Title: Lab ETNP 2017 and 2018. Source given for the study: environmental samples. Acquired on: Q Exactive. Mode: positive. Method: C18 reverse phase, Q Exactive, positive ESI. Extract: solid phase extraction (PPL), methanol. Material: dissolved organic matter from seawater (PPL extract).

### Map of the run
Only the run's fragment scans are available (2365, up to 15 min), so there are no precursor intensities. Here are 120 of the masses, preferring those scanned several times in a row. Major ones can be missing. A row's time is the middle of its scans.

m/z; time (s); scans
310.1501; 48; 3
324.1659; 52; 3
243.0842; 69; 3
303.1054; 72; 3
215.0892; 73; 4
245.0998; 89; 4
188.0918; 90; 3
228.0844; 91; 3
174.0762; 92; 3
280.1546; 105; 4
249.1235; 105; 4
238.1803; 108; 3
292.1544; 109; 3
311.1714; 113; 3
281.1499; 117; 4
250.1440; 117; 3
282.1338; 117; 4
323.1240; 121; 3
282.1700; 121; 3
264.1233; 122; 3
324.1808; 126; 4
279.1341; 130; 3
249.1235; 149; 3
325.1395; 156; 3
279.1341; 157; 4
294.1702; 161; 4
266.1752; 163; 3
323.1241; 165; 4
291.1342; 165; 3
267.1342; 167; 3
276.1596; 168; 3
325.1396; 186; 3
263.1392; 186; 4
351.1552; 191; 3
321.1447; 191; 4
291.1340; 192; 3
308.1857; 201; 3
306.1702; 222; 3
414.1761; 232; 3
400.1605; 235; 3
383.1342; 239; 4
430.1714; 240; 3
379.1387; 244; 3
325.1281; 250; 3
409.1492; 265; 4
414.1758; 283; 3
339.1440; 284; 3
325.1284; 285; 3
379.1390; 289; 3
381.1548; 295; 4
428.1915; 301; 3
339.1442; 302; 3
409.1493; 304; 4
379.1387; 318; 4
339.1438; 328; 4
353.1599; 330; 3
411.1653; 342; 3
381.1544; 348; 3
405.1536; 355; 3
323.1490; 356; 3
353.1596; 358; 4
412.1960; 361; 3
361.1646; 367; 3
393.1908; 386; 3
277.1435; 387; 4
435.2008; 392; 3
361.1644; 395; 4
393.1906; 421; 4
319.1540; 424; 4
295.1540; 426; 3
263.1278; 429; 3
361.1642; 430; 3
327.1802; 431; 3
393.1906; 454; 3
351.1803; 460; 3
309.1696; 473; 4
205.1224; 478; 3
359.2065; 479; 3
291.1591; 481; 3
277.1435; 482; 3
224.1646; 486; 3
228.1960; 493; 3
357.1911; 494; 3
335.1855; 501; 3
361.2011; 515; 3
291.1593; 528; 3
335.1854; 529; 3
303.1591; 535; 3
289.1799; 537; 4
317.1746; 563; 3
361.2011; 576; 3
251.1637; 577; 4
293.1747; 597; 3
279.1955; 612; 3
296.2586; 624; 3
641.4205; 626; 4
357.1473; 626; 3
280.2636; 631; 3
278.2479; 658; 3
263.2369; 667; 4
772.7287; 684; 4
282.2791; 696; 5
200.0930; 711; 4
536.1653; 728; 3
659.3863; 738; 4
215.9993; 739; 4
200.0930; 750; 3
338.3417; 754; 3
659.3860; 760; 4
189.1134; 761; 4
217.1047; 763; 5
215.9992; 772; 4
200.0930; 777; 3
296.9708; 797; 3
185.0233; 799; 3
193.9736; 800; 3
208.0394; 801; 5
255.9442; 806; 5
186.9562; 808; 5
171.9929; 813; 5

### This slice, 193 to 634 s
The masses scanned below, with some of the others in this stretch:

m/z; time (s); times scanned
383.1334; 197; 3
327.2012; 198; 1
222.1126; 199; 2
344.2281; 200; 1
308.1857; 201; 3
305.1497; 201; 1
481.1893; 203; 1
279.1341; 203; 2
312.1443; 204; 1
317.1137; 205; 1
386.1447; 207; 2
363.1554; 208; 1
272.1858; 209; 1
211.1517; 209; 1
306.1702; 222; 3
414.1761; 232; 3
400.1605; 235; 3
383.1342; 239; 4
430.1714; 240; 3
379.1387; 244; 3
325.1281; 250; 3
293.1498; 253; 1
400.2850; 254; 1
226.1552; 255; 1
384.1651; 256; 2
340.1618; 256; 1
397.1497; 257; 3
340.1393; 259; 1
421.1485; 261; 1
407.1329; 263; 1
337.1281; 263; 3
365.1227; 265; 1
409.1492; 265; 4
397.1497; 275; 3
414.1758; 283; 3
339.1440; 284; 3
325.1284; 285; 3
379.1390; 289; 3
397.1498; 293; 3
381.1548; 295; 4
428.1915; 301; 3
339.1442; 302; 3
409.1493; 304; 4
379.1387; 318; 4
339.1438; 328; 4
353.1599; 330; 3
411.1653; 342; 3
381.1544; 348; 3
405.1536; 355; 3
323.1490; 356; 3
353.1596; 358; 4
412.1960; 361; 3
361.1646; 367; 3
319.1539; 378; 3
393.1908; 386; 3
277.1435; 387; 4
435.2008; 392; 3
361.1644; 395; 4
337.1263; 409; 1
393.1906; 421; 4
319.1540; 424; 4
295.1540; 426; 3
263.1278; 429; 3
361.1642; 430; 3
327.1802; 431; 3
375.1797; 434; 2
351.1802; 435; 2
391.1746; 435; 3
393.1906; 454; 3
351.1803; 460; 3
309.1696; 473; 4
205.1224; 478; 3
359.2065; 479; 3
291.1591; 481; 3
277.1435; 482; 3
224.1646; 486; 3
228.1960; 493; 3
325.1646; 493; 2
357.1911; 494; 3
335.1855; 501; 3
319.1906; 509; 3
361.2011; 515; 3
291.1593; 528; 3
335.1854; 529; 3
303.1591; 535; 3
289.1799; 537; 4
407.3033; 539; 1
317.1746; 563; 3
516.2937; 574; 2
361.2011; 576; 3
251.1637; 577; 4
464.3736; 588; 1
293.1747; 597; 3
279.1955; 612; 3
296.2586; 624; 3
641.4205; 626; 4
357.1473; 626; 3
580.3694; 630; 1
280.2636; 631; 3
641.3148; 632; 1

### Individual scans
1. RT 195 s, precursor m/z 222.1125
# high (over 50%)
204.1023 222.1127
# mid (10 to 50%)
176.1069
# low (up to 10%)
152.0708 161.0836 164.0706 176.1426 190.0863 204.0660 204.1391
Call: Ion formula C12H16NO3+; adduct and structure open. Confidence 1.00.
Fragment ions:
m/z 164.0706 C9H10NO2+
m/z 176.1069 C11H14NO+
m/z 190.0863 C11H12NO2+
m/z 204.1023 C12H14NO2+
m/z 222.1127 C12H16NO3+ precursor

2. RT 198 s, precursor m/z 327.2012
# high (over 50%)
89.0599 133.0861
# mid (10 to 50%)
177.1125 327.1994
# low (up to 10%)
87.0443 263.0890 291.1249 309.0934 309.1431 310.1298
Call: Likely heptaethylene glycol, OCCOCCOCCOCCOCCOCCOCCO or a close isomer (C14H30O8, [M+H]+). Confidence 0.70.
Fragment ions:
m/z 89.0599 C4H9O2+
m/z 133.0861 C6H13O3+
m/z 177.1125 C8H17O4+
m/z 327.1994 C14H31O8+ precursor
Ranked candidates for C14H30O8 [M+H]+:
0.14 heptaethylene glycol, OCCOCCOCCOCCOCCOCCOCCO
0.86 other

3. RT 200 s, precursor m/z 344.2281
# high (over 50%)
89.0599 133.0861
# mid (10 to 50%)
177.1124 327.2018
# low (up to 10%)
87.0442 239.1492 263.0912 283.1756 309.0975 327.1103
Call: Elutes with scan 2, and together they fit one molecule, C14H30O8, as [M+H]+ there and [M+NH4]+ here. heptaethylene glycol, OCCOCCOCCOCCOCCOCCOCCO; C14H30O8, [M+NH4]+. No standard was run. Confidence 0.95. Likely class: Organooxygen compounds.
Fragment ions:
m/z 89.0599 C4H9O2+
m/z 133.0861 C6H13O3+
m/z 177.1124 C8H17O4+
m/z 327.2018 C14H31O8+
Ranked candidates for C14H30O8 [M+NH4]+:
0.95 heptaethylene glycol, OCCOCCOCCOCCOCCOCCOCCO
0.05 other

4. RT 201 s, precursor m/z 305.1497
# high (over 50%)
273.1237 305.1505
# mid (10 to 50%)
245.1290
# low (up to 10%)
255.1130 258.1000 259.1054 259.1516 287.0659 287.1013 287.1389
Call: Ion formula C16H21N2O4+; adduct and structure open. Confidence 1.00.
Fragment ions:
m/z 245.1290 C14H17N2O2+
m/z 255.1130 C15H15N2O2+
m/z 273.1237 C15H17N2O3+
m/z 287.1389 C16H19N2O3+
m/z 305.1505 C16H21N2O4+ precursor

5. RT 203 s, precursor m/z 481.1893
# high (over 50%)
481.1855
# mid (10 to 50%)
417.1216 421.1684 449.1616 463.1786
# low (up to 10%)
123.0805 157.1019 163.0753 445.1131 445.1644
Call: Neutral losses: H2O to 463.1786, C2H4O2 to 421.1684. Low-mass fragments fit 123.0805 C8H11O+. No confident formula. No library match.

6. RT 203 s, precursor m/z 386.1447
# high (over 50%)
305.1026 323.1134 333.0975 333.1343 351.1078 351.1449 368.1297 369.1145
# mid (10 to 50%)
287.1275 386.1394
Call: Likely formula C17H20O9 ([M+NH4]+, ion C17H24NO9+). Confidence 0.94.
Fragment ions:
m/z 305.1026 C16H17O6+
m/z 323.1134 C16H19O7+
m/z 333.0975 C17H17O7+
m/z 351.1078 C17H19O8+

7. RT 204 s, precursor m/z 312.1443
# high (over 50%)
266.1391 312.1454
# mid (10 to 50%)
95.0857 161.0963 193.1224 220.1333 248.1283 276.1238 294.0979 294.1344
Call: Likely formula C15H21NO6 ([M+H]+, ion C15H22NO6+). Confidence 0.99.
Fragment ions:
m/z 95.0857 C7H11+
m/z 161.0963 C11H13O+
m/z 193.1224 C12H17O2+
m/z 220.1333 C13H18NO2+
m/z 248.1283 C14H18NO3+
m/z 266.1391 C14H20NO4+
m/z 276.1238 C15H18NO4+
m/z 294.1344 C15H20NO5+
m/z 312.1454 C15H22NO6+ precursor
Ranked candidates for C15H21NO6 [M+H]+:
0.11 Domoic acid, CC(=CC=CC(C)C(=O)O)C1CNC(C(=O)O)C1CC(=O)O
0.89 other

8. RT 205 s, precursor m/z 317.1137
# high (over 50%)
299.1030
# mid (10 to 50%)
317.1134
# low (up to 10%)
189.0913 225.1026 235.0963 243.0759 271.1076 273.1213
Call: Ion formula C16H17N2O5+; adduct and structure open. Confidence 0.98.
Fragment ions:
m/z 299.1030 C16H15N2O4+
m/z 317.1134 C16H17N2O5+ precursor

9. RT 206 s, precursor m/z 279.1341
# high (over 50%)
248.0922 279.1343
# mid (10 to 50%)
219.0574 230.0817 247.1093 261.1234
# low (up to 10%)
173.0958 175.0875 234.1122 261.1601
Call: Tentative composition C14H19N2O4+. Confidence 0.88.
Fragment ions:
m/z 173.0958 C12H13O+
m/z 175.0875 C10H11N2O+
m/z 230.0817 C13H12NO3+
m/z 234.1122 C13H16NO3+
m/z 248.0922 C13H14NO4+
m/z 261.1234 C14H17N2O3+
m/z 279.1343 C14H19N2O4+ precursor

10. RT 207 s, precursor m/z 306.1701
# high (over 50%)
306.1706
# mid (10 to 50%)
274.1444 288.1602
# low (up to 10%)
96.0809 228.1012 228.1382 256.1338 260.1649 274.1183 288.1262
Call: Likely formula C17H23NO4 ([M+H]+, ion C17H24NO4+). Confidence 0.86.
Fragment ions:
m/z 96.0809 C6H10N+
m/z 228.1012 C14H14NO2+
m/z 228.1382 C15H18NO+
m/z 256.1338 C16H18NO2+
m/z 260.1649 C16H22NO2+
m/z 274.1444 C16H20NO3+
m/z 288.1602 C17H22NO3+
m/z 306.1706 C17H24NO4+ precursor

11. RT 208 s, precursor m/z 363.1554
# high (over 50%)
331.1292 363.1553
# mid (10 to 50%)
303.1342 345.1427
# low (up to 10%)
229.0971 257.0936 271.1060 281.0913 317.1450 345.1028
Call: Likely formula C18H22N2O6 ([M+H]+, ion C18H23N2O6+). Confidence 0.96.
Fragment ions:
m/z 229.0971 C13H13N2O2+
m/z 303.1342 C16H19N2O4+
m/z 331.1292 C17H19N2O5+
m/z 363.1553 C18H23N2O6+ precursor

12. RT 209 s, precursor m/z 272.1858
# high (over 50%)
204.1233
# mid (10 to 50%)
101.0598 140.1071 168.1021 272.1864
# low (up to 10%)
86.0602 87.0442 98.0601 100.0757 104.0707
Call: Tentative composition C14H26NO4+. Confidence 0.80.
Fragment ions:
m/z 86.0602 C4H8NO+
m/z 87.0442 C4H7O2+
m/z 98.0601 C5H8NO+
m/z 101.0598 C5H9O2+
m/z 104.0707 C4H10NO2+
m/z 140.1071 C8H14NO+
m/z 168.1021 C9H14NO2+
m/z 204.1233 C9H18NO4+
m/z 272.1864 C14H26NO4+ precursor

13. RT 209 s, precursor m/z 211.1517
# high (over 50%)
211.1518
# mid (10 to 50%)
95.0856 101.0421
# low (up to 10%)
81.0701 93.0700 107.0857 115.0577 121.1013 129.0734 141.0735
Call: Ion formula C13H23S+; adduct and structure open. Confidence 0.99.
Fragment ions:
m/z 81.0701 C6H9+
m/z 93.0700 C7H9+
m/z 95.0856 C7H11+
m/z 101.0421 C5H9S+
m/z 107.0857 C8H11+
m/z 115.0577 C6H11S+
m/z 121.1013 C9H13+
m/z 129.0734 C7H13S+
m/z 141.0735 C8H13S+
m/z 211.1518 C13H23S+ precursor

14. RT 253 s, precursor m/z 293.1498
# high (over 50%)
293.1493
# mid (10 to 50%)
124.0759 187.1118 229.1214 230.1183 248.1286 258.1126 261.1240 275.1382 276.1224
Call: Tentative composition C15H21N2O4+. Confidence 0.56.
Fragment ions:
m/z 124.0759 C7H10NO+
m/z 187.1118 C13H15O+
m/z 230.1183 C14H16NO2+
m/z 248.1286 C14H18NO3+
m/z 258.1126 C15H16NO3+
m/z 261.1240 C14H17N2O3+
m/z 276.1224 C15H18NO4+
m/z 293.1493 C15H21N2O4+ precursor
Ranked candidates for C15H20N2O4 [M+H]+:
0.34 Bripiodionen, CC(C)C1OC(=C2C(=O)C(CC(N)=O)N=C2O)C=CC1C
0.10 Epiderstatin, CC1CC(C)C(O)=NC1=CC(=O)CC1CC(=O)N=C(O)C1
0.56 other

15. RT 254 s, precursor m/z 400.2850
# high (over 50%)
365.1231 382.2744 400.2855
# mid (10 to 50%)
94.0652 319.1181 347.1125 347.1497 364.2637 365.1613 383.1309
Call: Tentative composition C25H38NO3+. This scan alone may not settle the call. Confidence 0.82.
Fragment ions:
m/z 94.0652 C6H8N+
m/z 364.2637 C25H34NO+
m/z 382.2744 C25H36NO2+
m/z 400.2855 C25H38NO3+ precursor

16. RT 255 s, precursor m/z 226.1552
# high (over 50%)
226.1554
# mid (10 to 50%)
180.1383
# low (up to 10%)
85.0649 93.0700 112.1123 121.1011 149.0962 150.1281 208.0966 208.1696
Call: Tentative composition C11H20N3O2+. This spectrum alone may not be enough to confirm it. Confidence 0.64.
Fragment ions:
m/z 85.0649 C5H9O+
m/z 93.0700 C7H9+
m/z 112.1123 C7H14N+
m/z 121.1011 C9H13+
m/z 149.0962 C10H13O+
m/z 150.1281 C10H16N+
m/z 226.1554 C11H20N3O2+ precursor

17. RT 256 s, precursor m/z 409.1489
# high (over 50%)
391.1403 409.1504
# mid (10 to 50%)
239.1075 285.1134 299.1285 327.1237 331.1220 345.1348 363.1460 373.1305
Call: Tentatively Eurycomanone, C=C1C(O)C2(O)OCC34C(CC5C(C)=CC(=O)C(O)C5(C)C23)OC(=O)C(O)C14O or a related isomer (C20H24O9, [M+H]+). Confidence 0.57.
Fragment ions:
m/z 239.1075 C16H15O2+
m/z 299.1285 C18H19O4+
m/z 327.1237 C19H19O5+
m/z 391.1403 C20H23O8+
m/z 409.1504 C20H25O9+ precursor
Ranked candidates for C20H24O9 [M+H]+:
0.19 Eurycomanone, C=C1C(O)C2(O)OCC34C(CC5C(C)=CC(=O)C(O)C5(C)C23)OC(=O)C(O)C14O
0.09 CC1C(=O)OC2C(O)C34C5CC(C(C)(C)C)C36CC(=O)OC6OC4(C(=O)O5)C12O
0.07 CC1=CC(=O)C(O)C2(C)C1CC1OC(=O)C(O)C3(O)C(C)C4(O)C(=O)OCC13C42
0.65 other

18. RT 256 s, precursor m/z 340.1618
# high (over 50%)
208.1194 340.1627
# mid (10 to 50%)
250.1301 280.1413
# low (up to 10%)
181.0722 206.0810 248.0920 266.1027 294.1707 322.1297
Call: Neutral losses: C2H4O2 to 280.1413, C5H8O4 to 208.1194. No confident formula. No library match.

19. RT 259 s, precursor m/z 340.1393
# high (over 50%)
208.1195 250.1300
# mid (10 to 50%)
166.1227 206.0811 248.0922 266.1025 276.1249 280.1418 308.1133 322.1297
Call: Ion formula C16H22NO7+; adduct and structure open. This scan alone may not settle the call.

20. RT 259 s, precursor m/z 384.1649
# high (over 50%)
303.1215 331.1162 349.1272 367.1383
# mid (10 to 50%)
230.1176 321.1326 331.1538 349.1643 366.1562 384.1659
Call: Ion formula C18H26NO8+; adduct and structure open.

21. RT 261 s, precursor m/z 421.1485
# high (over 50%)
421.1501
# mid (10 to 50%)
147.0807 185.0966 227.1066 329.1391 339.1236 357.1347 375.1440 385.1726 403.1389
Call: Tentative composition C21H25O9+. This scan alone may not settle the call. Confidence 0.82.
Fragment ions:
m/z 147.0807 C10H11O+
m/z 185.0966 C13H13O+
m/z 227.1066 C15H15O2+
m/z 329.1391 C19H21O5+
m/z 339.1236 C20H19O5+
m/z 375.1440 C20H23O7+
m/z 403.1389 C21H23O8+
m/z 421.1501 C21H25O9+ precursor

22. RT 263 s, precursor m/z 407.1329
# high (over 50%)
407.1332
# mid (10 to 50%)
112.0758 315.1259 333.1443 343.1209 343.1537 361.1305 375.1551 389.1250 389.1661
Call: Tentative composition C20H23O9+. This scan alone may not settle the call.

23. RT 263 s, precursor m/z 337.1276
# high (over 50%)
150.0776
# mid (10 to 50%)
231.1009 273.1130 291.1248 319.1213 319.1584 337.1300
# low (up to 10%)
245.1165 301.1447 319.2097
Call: Tentative composition C17H21O7+. This scan alone may not settle the call.

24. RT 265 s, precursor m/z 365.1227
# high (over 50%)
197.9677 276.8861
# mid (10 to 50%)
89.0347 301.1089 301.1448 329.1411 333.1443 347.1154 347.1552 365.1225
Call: Tentative composition C18H21O8+. This scan alone may not settle the call.

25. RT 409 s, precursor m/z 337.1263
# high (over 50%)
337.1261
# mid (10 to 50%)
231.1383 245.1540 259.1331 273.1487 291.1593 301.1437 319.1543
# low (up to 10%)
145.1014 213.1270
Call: Ion formula C15H22NaO7+; adduct and structure open. Another ion of the same compound would help confirm this. Confidence 0.91.
Fragment ions:
m/z 145.1014 C11H13+
m/z 337.1261 C15H22NaO7+ precursor

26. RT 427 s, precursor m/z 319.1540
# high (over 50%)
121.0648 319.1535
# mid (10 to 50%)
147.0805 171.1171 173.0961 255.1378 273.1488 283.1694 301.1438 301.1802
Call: Ion formula C18H23O5+; adduct and structure open. Confidence 1.00.
Fragment ions:
m/z 121.0648 C8H9O+
m/z 147.0805 C10H11O+
m/z 171.1171 C13H15+
m/z 173.0961 C12H13O+
m/z 255.1378 C17H19O2+
m/z 273.1488 C17H21O3+
m/z 301.1438 C18H21O4+
m/z 319.1535 C18H23O5+ precursor

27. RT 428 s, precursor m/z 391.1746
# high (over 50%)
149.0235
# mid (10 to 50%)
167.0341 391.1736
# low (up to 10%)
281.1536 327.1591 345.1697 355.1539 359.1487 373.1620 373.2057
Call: Ion formula C21H27O7+; adduct and structure open. Confidence 0.99.
Fragment ions:
m/z 149.0235 C8H5O3+
m/z 167.0341 C8H7O4+
m/z 281.1536 C19H21O2+
m/z 327.1591 C20H23O4+
m/z 345.1697 C20H25O5+
m/z 355.1539 C21H23O5+
m/z 359.1487 C20H23O6+
m/z 391.1736 C21H27O7+ precursor

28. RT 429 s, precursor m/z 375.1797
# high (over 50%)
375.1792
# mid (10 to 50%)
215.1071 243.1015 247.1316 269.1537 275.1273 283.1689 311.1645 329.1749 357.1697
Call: Ion formula C21H27O6+; adduct and structure open. Confidence 1.00.
Fragment ions:
m/z 215.1071 C14H15O2+
m/z 243.1015 C15H15O3+
m/z 269.1537 C18H21O2+
m/z 275.1273 C16H19O4+
m/z 283.1689 C19H23O2+
m/z 311.1645 C20H23O3+
m/z 329.1749 C20H25O4+
m/z 357.1697 C21H25O5+
m/z 375.1792 C21H27O6+ precursor

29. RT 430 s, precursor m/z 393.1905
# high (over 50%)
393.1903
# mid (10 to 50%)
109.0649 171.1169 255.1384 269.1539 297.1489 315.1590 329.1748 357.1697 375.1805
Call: Likely formula C21H28O7 ([M+H]+, ion C21H29O7+). Confidence 0.87. Likely class: Prenol lipids.
Fragment ions:
m/z 109.0649 C7H9O+
m/z 171.1169 C13H15+
m/z 255.1384 C17H19O2+
m/z 269.1539 C18H21O2+
m/z 297.1489 C19H21O3+
m/z 315.1590 C19H23O4+
m/z 329.1748 C20H25O4+
m/z 357.1697 C21H25O5+
m/z 375.1805 C21H27O6+
m/z 393.1903 C21H29O7+ precursor

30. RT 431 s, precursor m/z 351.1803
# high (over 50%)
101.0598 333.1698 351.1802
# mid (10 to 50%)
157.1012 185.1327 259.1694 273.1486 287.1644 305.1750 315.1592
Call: Likely formula C19H26O6 ([M+H]+, ion C19H27O6+). Confidence 0.87.
Fragment ions:
m/z 101.0598 C5H9O2+
m/z 157.1012 C12H13+
m/z 185.1327 C14H17+
m/z 259.1694 C17H23O2+
m/z 273.1486 C17H21O3+
m/z 287.1644 C18H23O3+
m/z 305.1750 C18H25O4+
m/z 315.1592 C19H23O4+
m/z 333.1698 C19H25O5+
m/z 351.1802 C19H27O6+ precursor

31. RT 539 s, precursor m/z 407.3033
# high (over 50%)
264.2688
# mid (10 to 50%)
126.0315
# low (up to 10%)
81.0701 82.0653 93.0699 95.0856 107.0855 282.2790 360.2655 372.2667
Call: Low-mass fragments fit 82.0653 C5H8N+, 81.0701 C6H9+. Formula candidates: C25H40N2NaO+, score 0.09. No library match. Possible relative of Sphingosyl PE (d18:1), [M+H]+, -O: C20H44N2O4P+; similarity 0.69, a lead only.

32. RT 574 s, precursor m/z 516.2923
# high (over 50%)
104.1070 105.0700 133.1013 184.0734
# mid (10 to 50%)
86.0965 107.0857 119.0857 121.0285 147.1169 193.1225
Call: Low-mass fragments fit 147.1169 C11H15+, 133.1013 C10H13+, 119.0857 C9H11+, 107.0857 C8H11+, 105.0700 C8H9+, 104.1070 C5H14NO+, 86.0965 C5H12N+. Formula candidates: C27H43NNaO7+, score 0.13. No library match.

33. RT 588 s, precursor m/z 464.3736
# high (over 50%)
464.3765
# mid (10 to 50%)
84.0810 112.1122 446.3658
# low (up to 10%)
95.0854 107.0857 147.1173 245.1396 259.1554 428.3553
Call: Tentative composition C28H50NO4+. Confidence 0.84. Likely class: Steroids and steroid derivatives.
Fragment ions:
m/z 84.0810 C5H10N+
m/z 95.0854 C7H11+
m/z 107.0857 C8H11+
m/z 112.1122 C7H14N+
m/z 147.1173 C11H15+
m/z 464.3765 C28H50NO4+ precursor

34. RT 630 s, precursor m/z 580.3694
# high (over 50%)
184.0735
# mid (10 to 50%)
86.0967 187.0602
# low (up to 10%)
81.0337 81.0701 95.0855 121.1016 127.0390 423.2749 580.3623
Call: Low-mass fragments fit 86.0967 C5H12N+, 81.0337 C5H5O+. No confident formula. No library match.

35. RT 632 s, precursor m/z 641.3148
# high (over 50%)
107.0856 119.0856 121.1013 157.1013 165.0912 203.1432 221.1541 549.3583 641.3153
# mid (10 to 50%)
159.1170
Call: Likely formula C30H50O13 ([M+Na]+, ion C30H50NaO13+). Another ion of the same compound would help confirm this. Confidence 0.77.
Fragment ions:
m/z 107.0856 C8H11+
m/z 119.0856 C9H11+
m/z 121.1013 C9H13+
m/z 157.1013 C12H13+
m/z 159.1170 C12H15+
m/z 165.0912 C10H13O2+
m/z 203.1432 C14H19O+
m/z 221.1541 C14H21O2+
m/z 641.3153 C30H50NaO13+ precursor

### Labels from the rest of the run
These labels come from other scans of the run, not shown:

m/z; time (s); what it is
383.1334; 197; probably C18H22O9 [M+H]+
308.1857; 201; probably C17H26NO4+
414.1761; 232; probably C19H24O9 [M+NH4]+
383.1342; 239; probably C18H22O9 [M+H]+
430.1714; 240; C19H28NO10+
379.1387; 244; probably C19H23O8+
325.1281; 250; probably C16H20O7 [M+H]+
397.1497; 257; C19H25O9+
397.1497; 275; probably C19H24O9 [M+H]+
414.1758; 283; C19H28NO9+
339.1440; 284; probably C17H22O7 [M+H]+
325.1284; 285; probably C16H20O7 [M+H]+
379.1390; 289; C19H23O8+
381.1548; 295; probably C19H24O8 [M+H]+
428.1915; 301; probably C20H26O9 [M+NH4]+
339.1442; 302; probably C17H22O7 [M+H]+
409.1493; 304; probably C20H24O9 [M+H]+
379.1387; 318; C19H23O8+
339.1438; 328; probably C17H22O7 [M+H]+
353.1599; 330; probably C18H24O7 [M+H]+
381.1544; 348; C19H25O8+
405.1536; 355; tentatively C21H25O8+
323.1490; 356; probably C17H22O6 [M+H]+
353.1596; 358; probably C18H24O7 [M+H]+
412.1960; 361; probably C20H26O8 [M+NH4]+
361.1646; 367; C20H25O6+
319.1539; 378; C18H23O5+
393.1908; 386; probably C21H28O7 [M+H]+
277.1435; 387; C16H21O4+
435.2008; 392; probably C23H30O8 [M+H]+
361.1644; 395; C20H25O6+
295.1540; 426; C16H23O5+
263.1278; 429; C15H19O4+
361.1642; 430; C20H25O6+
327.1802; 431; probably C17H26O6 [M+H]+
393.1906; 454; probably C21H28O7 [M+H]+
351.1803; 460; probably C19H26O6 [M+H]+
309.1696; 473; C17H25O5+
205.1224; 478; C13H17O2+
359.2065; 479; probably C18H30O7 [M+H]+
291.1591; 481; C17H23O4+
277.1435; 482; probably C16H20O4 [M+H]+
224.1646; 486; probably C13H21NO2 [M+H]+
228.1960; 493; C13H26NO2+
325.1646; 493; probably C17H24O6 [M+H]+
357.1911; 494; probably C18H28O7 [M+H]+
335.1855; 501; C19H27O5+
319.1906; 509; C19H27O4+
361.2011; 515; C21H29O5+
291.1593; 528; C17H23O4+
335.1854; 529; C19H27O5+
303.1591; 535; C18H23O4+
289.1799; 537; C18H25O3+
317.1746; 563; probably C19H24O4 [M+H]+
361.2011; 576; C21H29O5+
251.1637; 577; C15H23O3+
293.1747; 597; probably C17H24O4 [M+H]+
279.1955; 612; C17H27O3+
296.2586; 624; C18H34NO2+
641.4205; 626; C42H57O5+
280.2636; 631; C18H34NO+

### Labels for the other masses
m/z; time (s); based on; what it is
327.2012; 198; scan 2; likely heptaethylene glycol or an isomer, C14H30O8 [M+H]+, usually a lab contaminant
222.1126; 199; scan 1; C12H16NO3+
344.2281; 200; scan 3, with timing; probably [M+NH4]+ of the molecule that gives 327.2012 (likely heptaethylene glycol or an isomer), usually a lab contaminant
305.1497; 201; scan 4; C16H21N2O4+
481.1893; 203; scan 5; unassigned
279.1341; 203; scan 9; tentatively C14H19N2O4+
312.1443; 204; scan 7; probably C15H21NO6 [M+H]+
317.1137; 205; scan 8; C16H17N2O5+
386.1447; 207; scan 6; probably C17H20O9 [M+NH4]+
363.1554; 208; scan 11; probably C18H22N2O6 [M+H]+
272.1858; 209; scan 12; tentatively C14H26NO4+
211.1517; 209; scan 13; C13H23S+
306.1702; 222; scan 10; probably C17H23NO4 [M+H]+
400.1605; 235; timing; probably [M+NH4]+ of the molecule that gives 383.1342 (C18H22O9)
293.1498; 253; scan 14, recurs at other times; tentatively C15H21N2O4+ (perhaps background, or a peak's tail)
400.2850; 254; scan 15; tentatively C25H38NO3+
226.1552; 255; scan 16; tentatively C11H20N3O2+
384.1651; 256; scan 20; probably C18H26NO8+
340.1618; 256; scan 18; unassigned
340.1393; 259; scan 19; probably C16H22NO7+
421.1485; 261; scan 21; tentatively C21H25O9+
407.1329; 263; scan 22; tentatively C20H23O9+
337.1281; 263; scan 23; tentatively C17H21O7+
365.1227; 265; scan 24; tentatively C18H21O8+
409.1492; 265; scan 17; tentatively Eurycomanone or an isomer, C20H24O9 [M+H]+
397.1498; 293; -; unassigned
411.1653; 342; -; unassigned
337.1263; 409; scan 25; probably C15H22NaO7+
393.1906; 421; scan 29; probably C21H28O7 [M+H]+
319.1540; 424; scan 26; C18H23O5+
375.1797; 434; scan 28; C21H27O6+
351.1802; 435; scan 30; probably C19H26O6 [M+H]+
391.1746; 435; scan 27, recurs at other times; C21H27O7+ (perhaps background, or a peak's tail)
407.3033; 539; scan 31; unassigned
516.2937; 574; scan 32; unassigned
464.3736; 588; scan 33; tentatively C28H50NO4+
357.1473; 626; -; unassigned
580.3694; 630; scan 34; unassigned
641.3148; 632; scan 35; probably C30H50O13 [M+Na]+

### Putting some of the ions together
- At 198 s, 2 masses probably come from one molecule, likely heptaethylene glycol or an isomer (C14H30O8), usually a lab contaminant: 327.2012 [M+H]+ and 344.2281 [M+NH4]+.
- At 239 s, 2 masses probably come from one molecule, C18H22O9: 383.1342 [M+H]+ and 400.1605 [M+NH4]+.